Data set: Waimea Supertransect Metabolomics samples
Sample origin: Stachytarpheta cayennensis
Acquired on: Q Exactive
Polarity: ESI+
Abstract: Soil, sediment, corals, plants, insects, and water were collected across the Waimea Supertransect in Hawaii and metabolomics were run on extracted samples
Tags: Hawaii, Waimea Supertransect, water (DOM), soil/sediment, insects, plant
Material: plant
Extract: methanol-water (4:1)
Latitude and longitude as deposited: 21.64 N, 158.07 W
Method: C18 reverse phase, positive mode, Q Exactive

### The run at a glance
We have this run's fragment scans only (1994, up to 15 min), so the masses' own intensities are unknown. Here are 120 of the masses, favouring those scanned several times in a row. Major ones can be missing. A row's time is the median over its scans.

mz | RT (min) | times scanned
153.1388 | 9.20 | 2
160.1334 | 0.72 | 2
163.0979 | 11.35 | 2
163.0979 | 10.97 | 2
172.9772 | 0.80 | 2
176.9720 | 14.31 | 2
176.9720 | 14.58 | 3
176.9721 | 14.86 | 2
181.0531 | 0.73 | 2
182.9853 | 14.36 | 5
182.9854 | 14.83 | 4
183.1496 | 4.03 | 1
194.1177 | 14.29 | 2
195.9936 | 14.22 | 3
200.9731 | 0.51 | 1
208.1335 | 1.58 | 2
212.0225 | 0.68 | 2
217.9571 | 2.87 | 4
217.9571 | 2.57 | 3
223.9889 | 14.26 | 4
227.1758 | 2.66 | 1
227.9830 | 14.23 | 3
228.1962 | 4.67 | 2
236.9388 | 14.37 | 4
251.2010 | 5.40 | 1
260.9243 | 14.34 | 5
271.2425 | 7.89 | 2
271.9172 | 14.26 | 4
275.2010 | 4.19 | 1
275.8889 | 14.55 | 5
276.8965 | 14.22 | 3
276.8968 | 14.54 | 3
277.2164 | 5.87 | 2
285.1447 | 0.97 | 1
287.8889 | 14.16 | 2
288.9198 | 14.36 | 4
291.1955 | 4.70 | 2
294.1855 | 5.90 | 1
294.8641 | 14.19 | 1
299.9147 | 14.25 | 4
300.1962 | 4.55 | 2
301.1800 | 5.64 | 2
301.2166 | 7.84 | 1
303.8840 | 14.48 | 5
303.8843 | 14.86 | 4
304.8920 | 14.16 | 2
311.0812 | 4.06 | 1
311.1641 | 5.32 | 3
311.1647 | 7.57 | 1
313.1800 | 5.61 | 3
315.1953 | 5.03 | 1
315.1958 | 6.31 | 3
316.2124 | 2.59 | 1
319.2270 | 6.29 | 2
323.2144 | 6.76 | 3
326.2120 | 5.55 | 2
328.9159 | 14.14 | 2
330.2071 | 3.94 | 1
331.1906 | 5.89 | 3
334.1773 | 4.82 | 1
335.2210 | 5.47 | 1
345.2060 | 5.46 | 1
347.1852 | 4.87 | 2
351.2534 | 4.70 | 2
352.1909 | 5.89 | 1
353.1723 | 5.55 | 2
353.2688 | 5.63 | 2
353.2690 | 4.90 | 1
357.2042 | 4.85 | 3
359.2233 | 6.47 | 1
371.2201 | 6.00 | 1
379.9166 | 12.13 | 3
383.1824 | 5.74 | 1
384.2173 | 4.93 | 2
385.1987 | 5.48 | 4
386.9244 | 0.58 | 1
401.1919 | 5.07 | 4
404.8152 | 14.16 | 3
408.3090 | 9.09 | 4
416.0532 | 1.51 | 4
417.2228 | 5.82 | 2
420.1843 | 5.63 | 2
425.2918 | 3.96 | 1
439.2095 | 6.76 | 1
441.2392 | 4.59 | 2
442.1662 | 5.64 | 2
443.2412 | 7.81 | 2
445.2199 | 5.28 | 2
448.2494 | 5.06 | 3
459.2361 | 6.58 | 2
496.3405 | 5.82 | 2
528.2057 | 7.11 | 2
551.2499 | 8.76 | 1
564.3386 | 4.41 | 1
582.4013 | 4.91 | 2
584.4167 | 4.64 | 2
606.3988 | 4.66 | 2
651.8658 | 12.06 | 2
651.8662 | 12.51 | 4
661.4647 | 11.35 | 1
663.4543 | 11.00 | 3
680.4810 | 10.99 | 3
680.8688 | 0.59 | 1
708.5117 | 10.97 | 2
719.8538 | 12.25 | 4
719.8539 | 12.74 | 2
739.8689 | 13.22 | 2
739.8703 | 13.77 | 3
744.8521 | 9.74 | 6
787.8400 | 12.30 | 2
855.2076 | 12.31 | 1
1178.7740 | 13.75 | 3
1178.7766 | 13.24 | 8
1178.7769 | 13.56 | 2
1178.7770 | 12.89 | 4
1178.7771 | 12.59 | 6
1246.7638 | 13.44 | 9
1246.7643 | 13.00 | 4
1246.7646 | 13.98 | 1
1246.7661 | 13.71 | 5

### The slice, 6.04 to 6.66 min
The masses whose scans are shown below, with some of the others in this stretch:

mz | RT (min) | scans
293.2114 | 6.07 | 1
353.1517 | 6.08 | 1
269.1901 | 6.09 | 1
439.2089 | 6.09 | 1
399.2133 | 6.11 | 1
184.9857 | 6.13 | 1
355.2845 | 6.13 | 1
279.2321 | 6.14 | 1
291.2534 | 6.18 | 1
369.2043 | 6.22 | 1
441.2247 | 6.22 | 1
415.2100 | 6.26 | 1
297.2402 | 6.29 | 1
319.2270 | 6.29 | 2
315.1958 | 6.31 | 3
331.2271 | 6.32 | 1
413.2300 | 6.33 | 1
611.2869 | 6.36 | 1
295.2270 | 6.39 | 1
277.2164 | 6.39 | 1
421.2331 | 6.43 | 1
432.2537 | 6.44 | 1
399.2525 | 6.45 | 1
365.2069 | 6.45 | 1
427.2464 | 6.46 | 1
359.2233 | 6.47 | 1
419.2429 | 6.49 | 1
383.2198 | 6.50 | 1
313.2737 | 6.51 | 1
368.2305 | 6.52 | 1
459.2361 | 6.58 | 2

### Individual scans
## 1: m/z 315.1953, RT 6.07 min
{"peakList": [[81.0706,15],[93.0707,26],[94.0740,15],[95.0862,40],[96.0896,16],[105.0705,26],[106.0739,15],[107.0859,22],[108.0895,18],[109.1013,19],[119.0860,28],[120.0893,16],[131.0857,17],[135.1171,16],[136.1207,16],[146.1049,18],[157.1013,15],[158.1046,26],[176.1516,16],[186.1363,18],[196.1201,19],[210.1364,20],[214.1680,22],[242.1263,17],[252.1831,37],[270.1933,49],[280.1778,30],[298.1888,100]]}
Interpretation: Tentative composition C20H27O3+. Some main peaks are unassigned, so the spectrum may be mixed.

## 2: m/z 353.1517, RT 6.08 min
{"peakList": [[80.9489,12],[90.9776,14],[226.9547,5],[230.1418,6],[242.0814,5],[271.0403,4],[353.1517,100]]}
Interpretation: Tentative composition C20H26KO3+. Another ion of the same compound would help confirm this.

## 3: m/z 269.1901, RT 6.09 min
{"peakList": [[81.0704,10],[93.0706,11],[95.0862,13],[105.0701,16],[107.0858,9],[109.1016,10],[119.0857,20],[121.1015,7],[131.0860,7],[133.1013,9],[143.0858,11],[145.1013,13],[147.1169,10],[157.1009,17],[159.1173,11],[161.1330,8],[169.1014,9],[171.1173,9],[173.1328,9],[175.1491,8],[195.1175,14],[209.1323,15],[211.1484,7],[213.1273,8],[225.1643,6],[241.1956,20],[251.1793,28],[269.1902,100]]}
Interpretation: Ion formula C19H25O+; adduct and structure open.
Peak assignments: 81.0704 C6H9+ | 93.0706 C7H9+ | 95.0862 C7H11+ | 105.0701 C8H9+ | 107.0858 C8H11+ | 109.1016 C8H13+ | 119.0857 C9H11+ | 121.1015 C9H13+ | 131.0860 C10H11+ | 133.1013 C10H13+ | 143.0858 C11H11+ | 145.1013 C11H13+ | 147.1169 C11H15+ | 157.1009 C12H13+ | 159.1173 C12H15+ | 161.1330 C12H17+ | 169.1014 C13H13+ | 171.1173 C13H15+ loss of C6H10O | 173.1328 C13H17+ loss of C6H8O | 175.1491 C13H19+ loss of C6H6O | 195.1175 C15H15+ loss of C4H10O | 209.1323 C16H17+ loss of C3H8O | 211.1484 C16H19+ loss of C3H6O | 213.1273 C15H17O+ loss of C4H8 | 225.1643 C17H21+ loss of C2H4O | 241.1956 C18H25+ loss of CO | 269.1902 C19H25O+ (precursor)

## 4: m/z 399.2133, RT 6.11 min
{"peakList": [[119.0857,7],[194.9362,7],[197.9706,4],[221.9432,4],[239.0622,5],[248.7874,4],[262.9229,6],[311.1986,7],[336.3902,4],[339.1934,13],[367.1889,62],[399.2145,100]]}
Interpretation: Losses from the precursor: CH4O to 367.1889, C2H4O2 to 339.1934. Low-mass fragments fit 119.0857 C9H11+. Ranked ion formulas (unconfirmed): C19H31N2O7+ 0.36. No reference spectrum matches.

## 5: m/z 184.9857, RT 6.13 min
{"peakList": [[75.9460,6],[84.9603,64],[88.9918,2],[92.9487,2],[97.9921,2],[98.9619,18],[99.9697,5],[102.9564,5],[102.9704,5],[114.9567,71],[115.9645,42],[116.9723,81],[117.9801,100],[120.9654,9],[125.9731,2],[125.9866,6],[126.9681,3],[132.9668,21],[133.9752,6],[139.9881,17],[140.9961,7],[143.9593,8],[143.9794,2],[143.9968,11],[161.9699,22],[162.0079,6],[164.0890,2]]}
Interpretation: Reads as inorganic or metal-containing ion.

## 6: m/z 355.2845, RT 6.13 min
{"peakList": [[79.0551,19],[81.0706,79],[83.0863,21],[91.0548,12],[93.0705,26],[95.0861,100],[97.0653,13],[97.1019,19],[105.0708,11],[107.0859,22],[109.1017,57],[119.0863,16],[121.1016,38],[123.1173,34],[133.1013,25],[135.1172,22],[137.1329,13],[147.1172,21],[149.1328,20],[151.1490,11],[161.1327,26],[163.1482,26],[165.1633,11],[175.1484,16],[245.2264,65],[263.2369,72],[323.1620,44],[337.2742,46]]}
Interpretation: Likely formula C21H38O4 ([M+H]+, ion C21H39O4+).
Peak assignments: 79.0551 C6H7+ | 81.0706 C6H9+ | 83.0863 C6H11+ | 91.0548 C7H7+ | 93.0705 C7H9+ | 95.0861 C7H11+ | 97.0653 C6H9O+ | 97.1019 C7H13+ | 105.0708 C8H9+ | 107.0859 C8H11+ | 109.1017 C8H13+ | 119.0863 C9H11+ | 121.1016 C9H13+ | 123.1173 C9H15+ | 133.1013 C10H13+ | 135.1172 C10H15+ | 137.1329 C10H17+ | 147.1172 C11H15+ | 149.1328 C11H17+ | 151.1490 C11H19+ | 161.1327 C12H17+ | 163.1482 C12H19+ | 175.1484 C13H19+ | 245.2264 C18H29+ | 337.2742 C21H37O3+ loss of H2O

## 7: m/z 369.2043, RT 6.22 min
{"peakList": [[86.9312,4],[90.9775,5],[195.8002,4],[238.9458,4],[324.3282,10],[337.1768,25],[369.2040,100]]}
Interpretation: Ion formula C21H30NaO4+; adduct and structure open. Another ion of the same compound would help confirm this.

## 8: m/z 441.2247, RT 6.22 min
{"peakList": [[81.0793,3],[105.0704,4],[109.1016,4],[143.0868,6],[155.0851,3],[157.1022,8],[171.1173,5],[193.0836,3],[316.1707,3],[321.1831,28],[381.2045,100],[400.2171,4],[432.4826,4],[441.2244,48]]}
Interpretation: Likely formula C24H34O6 ([M+Na]+, ion C24H34NaO6+).
Possible structures for C24H34O6 [M+Na]+ (probability): inflexarabdonin G, C=C1C(=O)C23CCC4C(C)(C)C(OC(C)=O)CC(O)C4(C)C2C(OC(C)=O)CC1C3, p=0.06 | Melissoidesin o, C=C1C(=O)C23CC1CC(O)C2C1(C)CCC(OC(C)=O)C(C)(C)C1C(OC(C)=O)C3, p=0.05 | C=C1C(=O)C23C(OC(C)=O)CC4C(C)(C)C(OC(C)=O)CCC4(C)C2CCC1C3O, p=0.04 | something else, p=0.85
Peak assignments: 143.0868 C11H11+ | 157.1022 C12H13+ | 171.1173 C13H15+ | 321.1831 C20H26NaO2+ | 381.2045 C22H30NaO4+ loss of C2H4O2 | 441.2244 C24H34NaO6+ (precursor)

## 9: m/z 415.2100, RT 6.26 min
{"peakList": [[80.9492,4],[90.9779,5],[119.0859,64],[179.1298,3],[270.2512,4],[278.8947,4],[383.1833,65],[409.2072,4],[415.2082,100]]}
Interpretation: Likely formula C22H32O6 ([M+Na]+, ion C22H32NaO6+).
Possible structures for C22H32O6 [M+Na]+ (probability): COC1OC23CCC4(O)CC(=O)CCC14C2CCC1(C)C(C(=O)CO)CCC13, p=0.08 | COC(=O)C1=CCCC2(C)OC2CCC(C)=CC2(OC)OCC3(C)OC32CC1, p=0.05 | COC(=O)c1cc2c(c(O)c1O)C(C)CCC2C(C)CCCC(C)C(=O)OC (in silico), p=0.03 | something else, p=0.84
Peak assignments: 119.0859 C9H11+ | 383.1833 C21H28NaO5+ loss of CH4O | 415.2082 C22H32NaO6+ (precursor)

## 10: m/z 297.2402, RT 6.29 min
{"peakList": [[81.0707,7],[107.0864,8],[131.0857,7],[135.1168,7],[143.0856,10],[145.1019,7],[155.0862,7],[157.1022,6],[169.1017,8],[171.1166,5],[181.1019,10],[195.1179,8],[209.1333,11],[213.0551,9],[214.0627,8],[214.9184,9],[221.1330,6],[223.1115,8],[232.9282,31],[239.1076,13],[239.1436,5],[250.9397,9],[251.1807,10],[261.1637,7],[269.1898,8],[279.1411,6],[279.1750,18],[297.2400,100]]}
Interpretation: Low-mass fragments fit 81.0707 C6H9+. No confident formula. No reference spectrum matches.

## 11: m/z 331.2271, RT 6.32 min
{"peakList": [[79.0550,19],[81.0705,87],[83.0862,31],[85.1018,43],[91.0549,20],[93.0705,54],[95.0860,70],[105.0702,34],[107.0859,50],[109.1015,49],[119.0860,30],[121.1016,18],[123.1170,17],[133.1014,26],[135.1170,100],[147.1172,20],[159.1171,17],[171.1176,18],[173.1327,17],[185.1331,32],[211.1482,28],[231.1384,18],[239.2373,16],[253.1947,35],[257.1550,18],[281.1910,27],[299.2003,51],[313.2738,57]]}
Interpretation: Ion formula C21H31O3+; adduct and structure open.
Peak assignments: 79.0550 C6H7+ | 81.0705 C6H9+ | 83.0862 C6H11+ | 85.1018 C6H13+ | 91.0549 C7H7+ | 93.0705 C7H9+ | 95.0860 C7H11+ | 105.0702 C8H9+ | 107.0859 C8H11+ | 109.1015 C8H13+ | 119.0860 C9H11+ | 121.1016 C9H13+ | 123.1170 C9H15+ | 133.1014 C10H13+ | 135.1170 C10H15+ | 147.1172 C11H15+ | 159.1171 C12H15+ | 171.1176 C13H15+ | 173.1327 C13H17+ | 185.1331 C14H17+ | 211.1482 C16H19+ | 231.1384 C15H19O2+ | 257.1550 C17H21O2+ loss of C4H10O | 281.1910 C20H25O+

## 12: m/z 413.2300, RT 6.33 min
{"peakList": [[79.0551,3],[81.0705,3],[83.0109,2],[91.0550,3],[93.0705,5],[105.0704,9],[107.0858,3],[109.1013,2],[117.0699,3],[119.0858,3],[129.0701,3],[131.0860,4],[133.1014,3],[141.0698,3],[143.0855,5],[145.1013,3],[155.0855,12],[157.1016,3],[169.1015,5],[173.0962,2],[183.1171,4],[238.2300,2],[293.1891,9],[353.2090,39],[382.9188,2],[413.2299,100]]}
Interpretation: Tentative composition C23H34NaO5+.
Possible structures for C23H34O5 [M+Na]+ (probability): CC(=O)OCC12CCC(OC(C)=O)CC1=CCC1C2CCC2(C)C(O)CCC12, p=0.17 | CC(=O)OC1CCC2(CO)C(=CCC3C2CCC2(C)C(OC(C)=O)CCC32)C1, p=0.08 | CC=C1C(C2(C)CCCC(C)(C)C2)=CCC2C(OC(C)=O)OC(OC(C)=O)C12, p=0.07 | something else, p=0.68
Peak assignments: 79.0551 C6H7+ | 81.0705 C6H9+ | 83.0109 C2H4NaO2+ | 91.0550 C7H7+ | 93.0705 C7H9+ | 105.0704 C8H9+ | 107.0858 C8H11+ | 109.1013 C8H13+ | 117.0699 C9H9+ | 119.0858 C9H11+ | 129.0701 C10H9+ | 131.0860 C10H11+ | 133.1014 C10H13+ | 141.0698 C11H9+ | 143.0855 C11H11+ | 145.1013 C11H13+ | 155.0855 C12H11+ | 157.1016 C12H13+ | 169.1015 C13H13+ | 173.0962 C12H13O+ | 183.1171 C14H15+ | 293.1891 C19H26NaO+ | 353.2090 C21H30NaO3+ loss of C2H4O2 | 413.2299 C23H34NaO5+ (precursor)

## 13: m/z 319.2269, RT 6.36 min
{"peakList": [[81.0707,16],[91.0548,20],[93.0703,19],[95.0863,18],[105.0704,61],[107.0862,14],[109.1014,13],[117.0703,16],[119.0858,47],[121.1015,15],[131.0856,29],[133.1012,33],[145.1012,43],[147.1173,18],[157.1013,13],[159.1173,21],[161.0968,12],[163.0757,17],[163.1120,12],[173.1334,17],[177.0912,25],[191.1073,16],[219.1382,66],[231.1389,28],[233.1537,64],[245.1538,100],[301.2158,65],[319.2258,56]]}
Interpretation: Low-mass fragments fit 173.1334 C13H17+, 163.1120 C11H15O+, 159.1173 C12H15+, 157.1013 C12H13+, 147.1173 C11H15+, 145.1012 C11H13+, 133.1012 C10H13+, 131.0856 C10H11+, 121.1015 C9H13+, 119.0858 C9H11+, 117.0703 C9H9+, 109.1014 C8H13+, 107.0862 C8H11+, 105.0704 C8H9+, 95.0863 C7H11+, 93.0703 C7H9+, 91.0548 C7H7+, 81.0707 C6H9+. No confident formula. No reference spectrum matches.

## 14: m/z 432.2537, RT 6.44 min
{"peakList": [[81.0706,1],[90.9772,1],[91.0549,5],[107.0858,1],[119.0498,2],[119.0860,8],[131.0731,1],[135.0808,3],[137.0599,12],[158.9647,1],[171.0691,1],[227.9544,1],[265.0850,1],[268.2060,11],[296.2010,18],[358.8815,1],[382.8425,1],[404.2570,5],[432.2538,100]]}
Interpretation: Formula only (level 4): C28H33NO3, [M+H]+.
Peak assignments: 81.0706 C6H9+ | 91.0549 C7H7+ | 107.0858 C8H11+ | 119.0498 C8H7O+ | 119.0860 C9H11+ | 135.0808 C9H11O+ | 137.0599 C8H9O2+ | 268.2060 C19H26N+ | 296.2010 C20H26NO+ | 432.2538 C28H34NO3+ (precursor)

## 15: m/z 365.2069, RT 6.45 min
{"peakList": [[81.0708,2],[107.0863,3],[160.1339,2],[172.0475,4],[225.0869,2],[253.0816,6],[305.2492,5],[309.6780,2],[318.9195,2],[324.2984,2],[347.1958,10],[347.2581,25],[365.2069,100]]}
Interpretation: Low-mass fragments fit 160.1339 C8H18NO2+, 107.0863 C8H11+. No confident formula. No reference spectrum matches.

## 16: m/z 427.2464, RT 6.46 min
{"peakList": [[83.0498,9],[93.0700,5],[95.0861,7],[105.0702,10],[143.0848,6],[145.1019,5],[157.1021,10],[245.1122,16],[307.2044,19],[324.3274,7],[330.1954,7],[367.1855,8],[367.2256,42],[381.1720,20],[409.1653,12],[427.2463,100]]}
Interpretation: Tentative composition C24H36NaO5+.
Peak assignments: 83.0498 C5H7O+ | 93.0700 C7H9+ | 95.0861 C7H11+ | 105.0702 C8H9+ | 145.1019 C11H13+ | 157.1021 C12H13+ | 307.2044 C20H28NaO+ | 367.2256 C22H32NaO3+ loss of C2H4O2 | 427.2463 C24H36NaO5+ (precursor)

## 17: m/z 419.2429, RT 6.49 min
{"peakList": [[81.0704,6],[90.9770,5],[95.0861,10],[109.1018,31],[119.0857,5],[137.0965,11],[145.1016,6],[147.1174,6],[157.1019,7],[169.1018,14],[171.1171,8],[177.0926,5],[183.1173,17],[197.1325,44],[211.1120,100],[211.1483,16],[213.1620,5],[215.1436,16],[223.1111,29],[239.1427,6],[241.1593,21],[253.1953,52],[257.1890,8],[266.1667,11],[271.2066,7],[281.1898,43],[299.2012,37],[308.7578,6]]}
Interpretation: Tentative composition C24H35O6+.
Peak assignments: 81.0704 C6H9+ | 95.0861 C7H11+ | 109.1018 C8H13+ | 119.0857 C9H11+ | 137.0965 C9H13O+ | 145.1016 C11H13+ | 147.1174 C11H15+ | 157.1019 C12H13+ | 169.1018 C13H13+ | 171.1171 C13H15+ | 177.0926 C11H13O2+ | 183.1173 C14H15+ | 197.1325 C15H17+ | 211.1120 C15H15O+ | 211.1483 C16H19+ | 215.1436 C15H19O+ | 241.1593 C17H21O+ | 253.1953 C19H25+ | 266.1667 C19H22O+• | 271.2066 C19H27O+ | 299.2012 C20H27O2+

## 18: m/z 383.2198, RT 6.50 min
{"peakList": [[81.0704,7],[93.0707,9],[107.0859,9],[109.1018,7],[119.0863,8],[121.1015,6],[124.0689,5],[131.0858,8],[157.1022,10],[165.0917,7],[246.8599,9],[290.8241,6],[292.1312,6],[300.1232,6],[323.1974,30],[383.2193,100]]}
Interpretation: Tentative composition C22H32NaO4+.
Peak assignments: 81.0704 C6H9+ | 93.0707 C7H9+ | 107.0859 C8H11+ | 109.1018 C8H13+ | 119.0863 C9H11+ | 121.1015 C9H13+ | 131.0858 C10H11+ | 157.1022 C12H13+ | 165.0917 C10H13O2+ | 383.2193 C22H32NaO4+ (precursor)

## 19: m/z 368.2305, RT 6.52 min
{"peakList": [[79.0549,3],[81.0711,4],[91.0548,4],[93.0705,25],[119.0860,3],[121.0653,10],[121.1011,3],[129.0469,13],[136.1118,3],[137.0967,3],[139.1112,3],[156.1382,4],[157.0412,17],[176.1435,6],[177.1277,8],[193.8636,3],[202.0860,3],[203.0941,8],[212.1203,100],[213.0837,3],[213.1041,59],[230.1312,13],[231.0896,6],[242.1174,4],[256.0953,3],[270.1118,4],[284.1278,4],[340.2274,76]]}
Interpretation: Low-mass fragments fit 121.0653 C8H9O+, 93.0705 C7H9+. No confident formula. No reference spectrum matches.

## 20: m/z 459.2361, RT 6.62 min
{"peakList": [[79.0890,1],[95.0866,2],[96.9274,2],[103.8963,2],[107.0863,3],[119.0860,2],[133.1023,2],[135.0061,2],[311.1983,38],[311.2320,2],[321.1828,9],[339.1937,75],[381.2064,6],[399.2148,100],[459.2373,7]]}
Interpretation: Likely formula C24H36O7 ([M+Na]+, ion C24H36NaO7+). Class: Prenol lipids.
Peak assignments: 311.1983 C19H28NaO2+ | 321.1828 C20H26NaO2+ | 339.1937 C20H28NaO3+ | 381.2064 C24H29O4+ | 399.2148 C22H32NaO5+ loss of C2H4O2 | 459.2373 C24H36NaO7+ (precursor)

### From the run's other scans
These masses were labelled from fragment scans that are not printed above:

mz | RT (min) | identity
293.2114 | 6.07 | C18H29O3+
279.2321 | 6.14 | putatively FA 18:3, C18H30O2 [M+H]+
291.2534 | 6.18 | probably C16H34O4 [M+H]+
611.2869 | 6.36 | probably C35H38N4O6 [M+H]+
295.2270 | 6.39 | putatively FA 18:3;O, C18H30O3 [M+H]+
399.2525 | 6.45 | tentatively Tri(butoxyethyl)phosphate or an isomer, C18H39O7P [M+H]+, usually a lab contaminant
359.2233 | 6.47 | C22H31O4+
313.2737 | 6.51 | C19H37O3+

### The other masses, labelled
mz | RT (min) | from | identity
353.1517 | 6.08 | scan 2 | tentatively C20H26KO3+
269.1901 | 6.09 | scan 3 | C19H25O+
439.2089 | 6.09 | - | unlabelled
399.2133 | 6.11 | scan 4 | unlabelled
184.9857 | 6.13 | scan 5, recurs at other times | probably an inorganic or metal-containing ion (perhaps background, or a peak's tail)
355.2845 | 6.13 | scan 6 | probably C21H38O4 [M+H]+
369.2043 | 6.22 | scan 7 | probably C21H30NaO4+
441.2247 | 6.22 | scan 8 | probably C24H34O6 [M+Na]+
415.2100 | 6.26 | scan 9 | probably C22H32O6 [M+Na]+
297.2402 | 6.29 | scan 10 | unlabelled
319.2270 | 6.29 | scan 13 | unlabelled
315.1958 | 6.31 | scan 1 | tentatively C20H27O3+ (the spectrum may be mixed)
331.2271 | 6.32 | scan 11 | C21H31O3+
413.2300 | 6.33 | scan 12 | tentatively C23H34NaO5+
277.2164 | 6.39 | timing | probably [M+H-H2O]+ of the molecule that gives 295.2270 (putatively FA 18:3;O)
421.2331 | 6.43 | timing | probably [M+Na]+ of the molecule that gives 399.2525 (tentatively Tri(butoxyethyl)phosphate or an isomer), usually a lab contaminant
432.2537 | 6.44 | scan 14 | probably C28H33NO3 [M+H]+
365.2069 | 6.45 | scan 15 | unlabelled
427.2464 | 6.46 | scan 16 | tentatively C24H36NaO5+
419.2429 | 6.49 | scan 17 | tentatively C24H35O6+
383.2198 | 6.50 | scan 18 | tentatively C22H32NaO4+
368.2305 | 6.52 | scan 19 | unlabelled
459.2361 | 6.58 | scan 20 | probably C24H36O7 [M+Na]+

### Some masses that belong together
- At 6.39 min, 2 masses probably come from one molecule, putatively FA 18:3;O (C18H30O3): 295.2270 [M+H]+ and 277.2164 [M+H-H2O]+.
- At 6.45 min, 2 masses probably come from one molecule, tentatively Tri(butoxyethyl)phosphate or an isomer (C18H39O7P), usually a lab contaminant: 399.2525 [M+H]+ and 421.2331 [M+Na]+.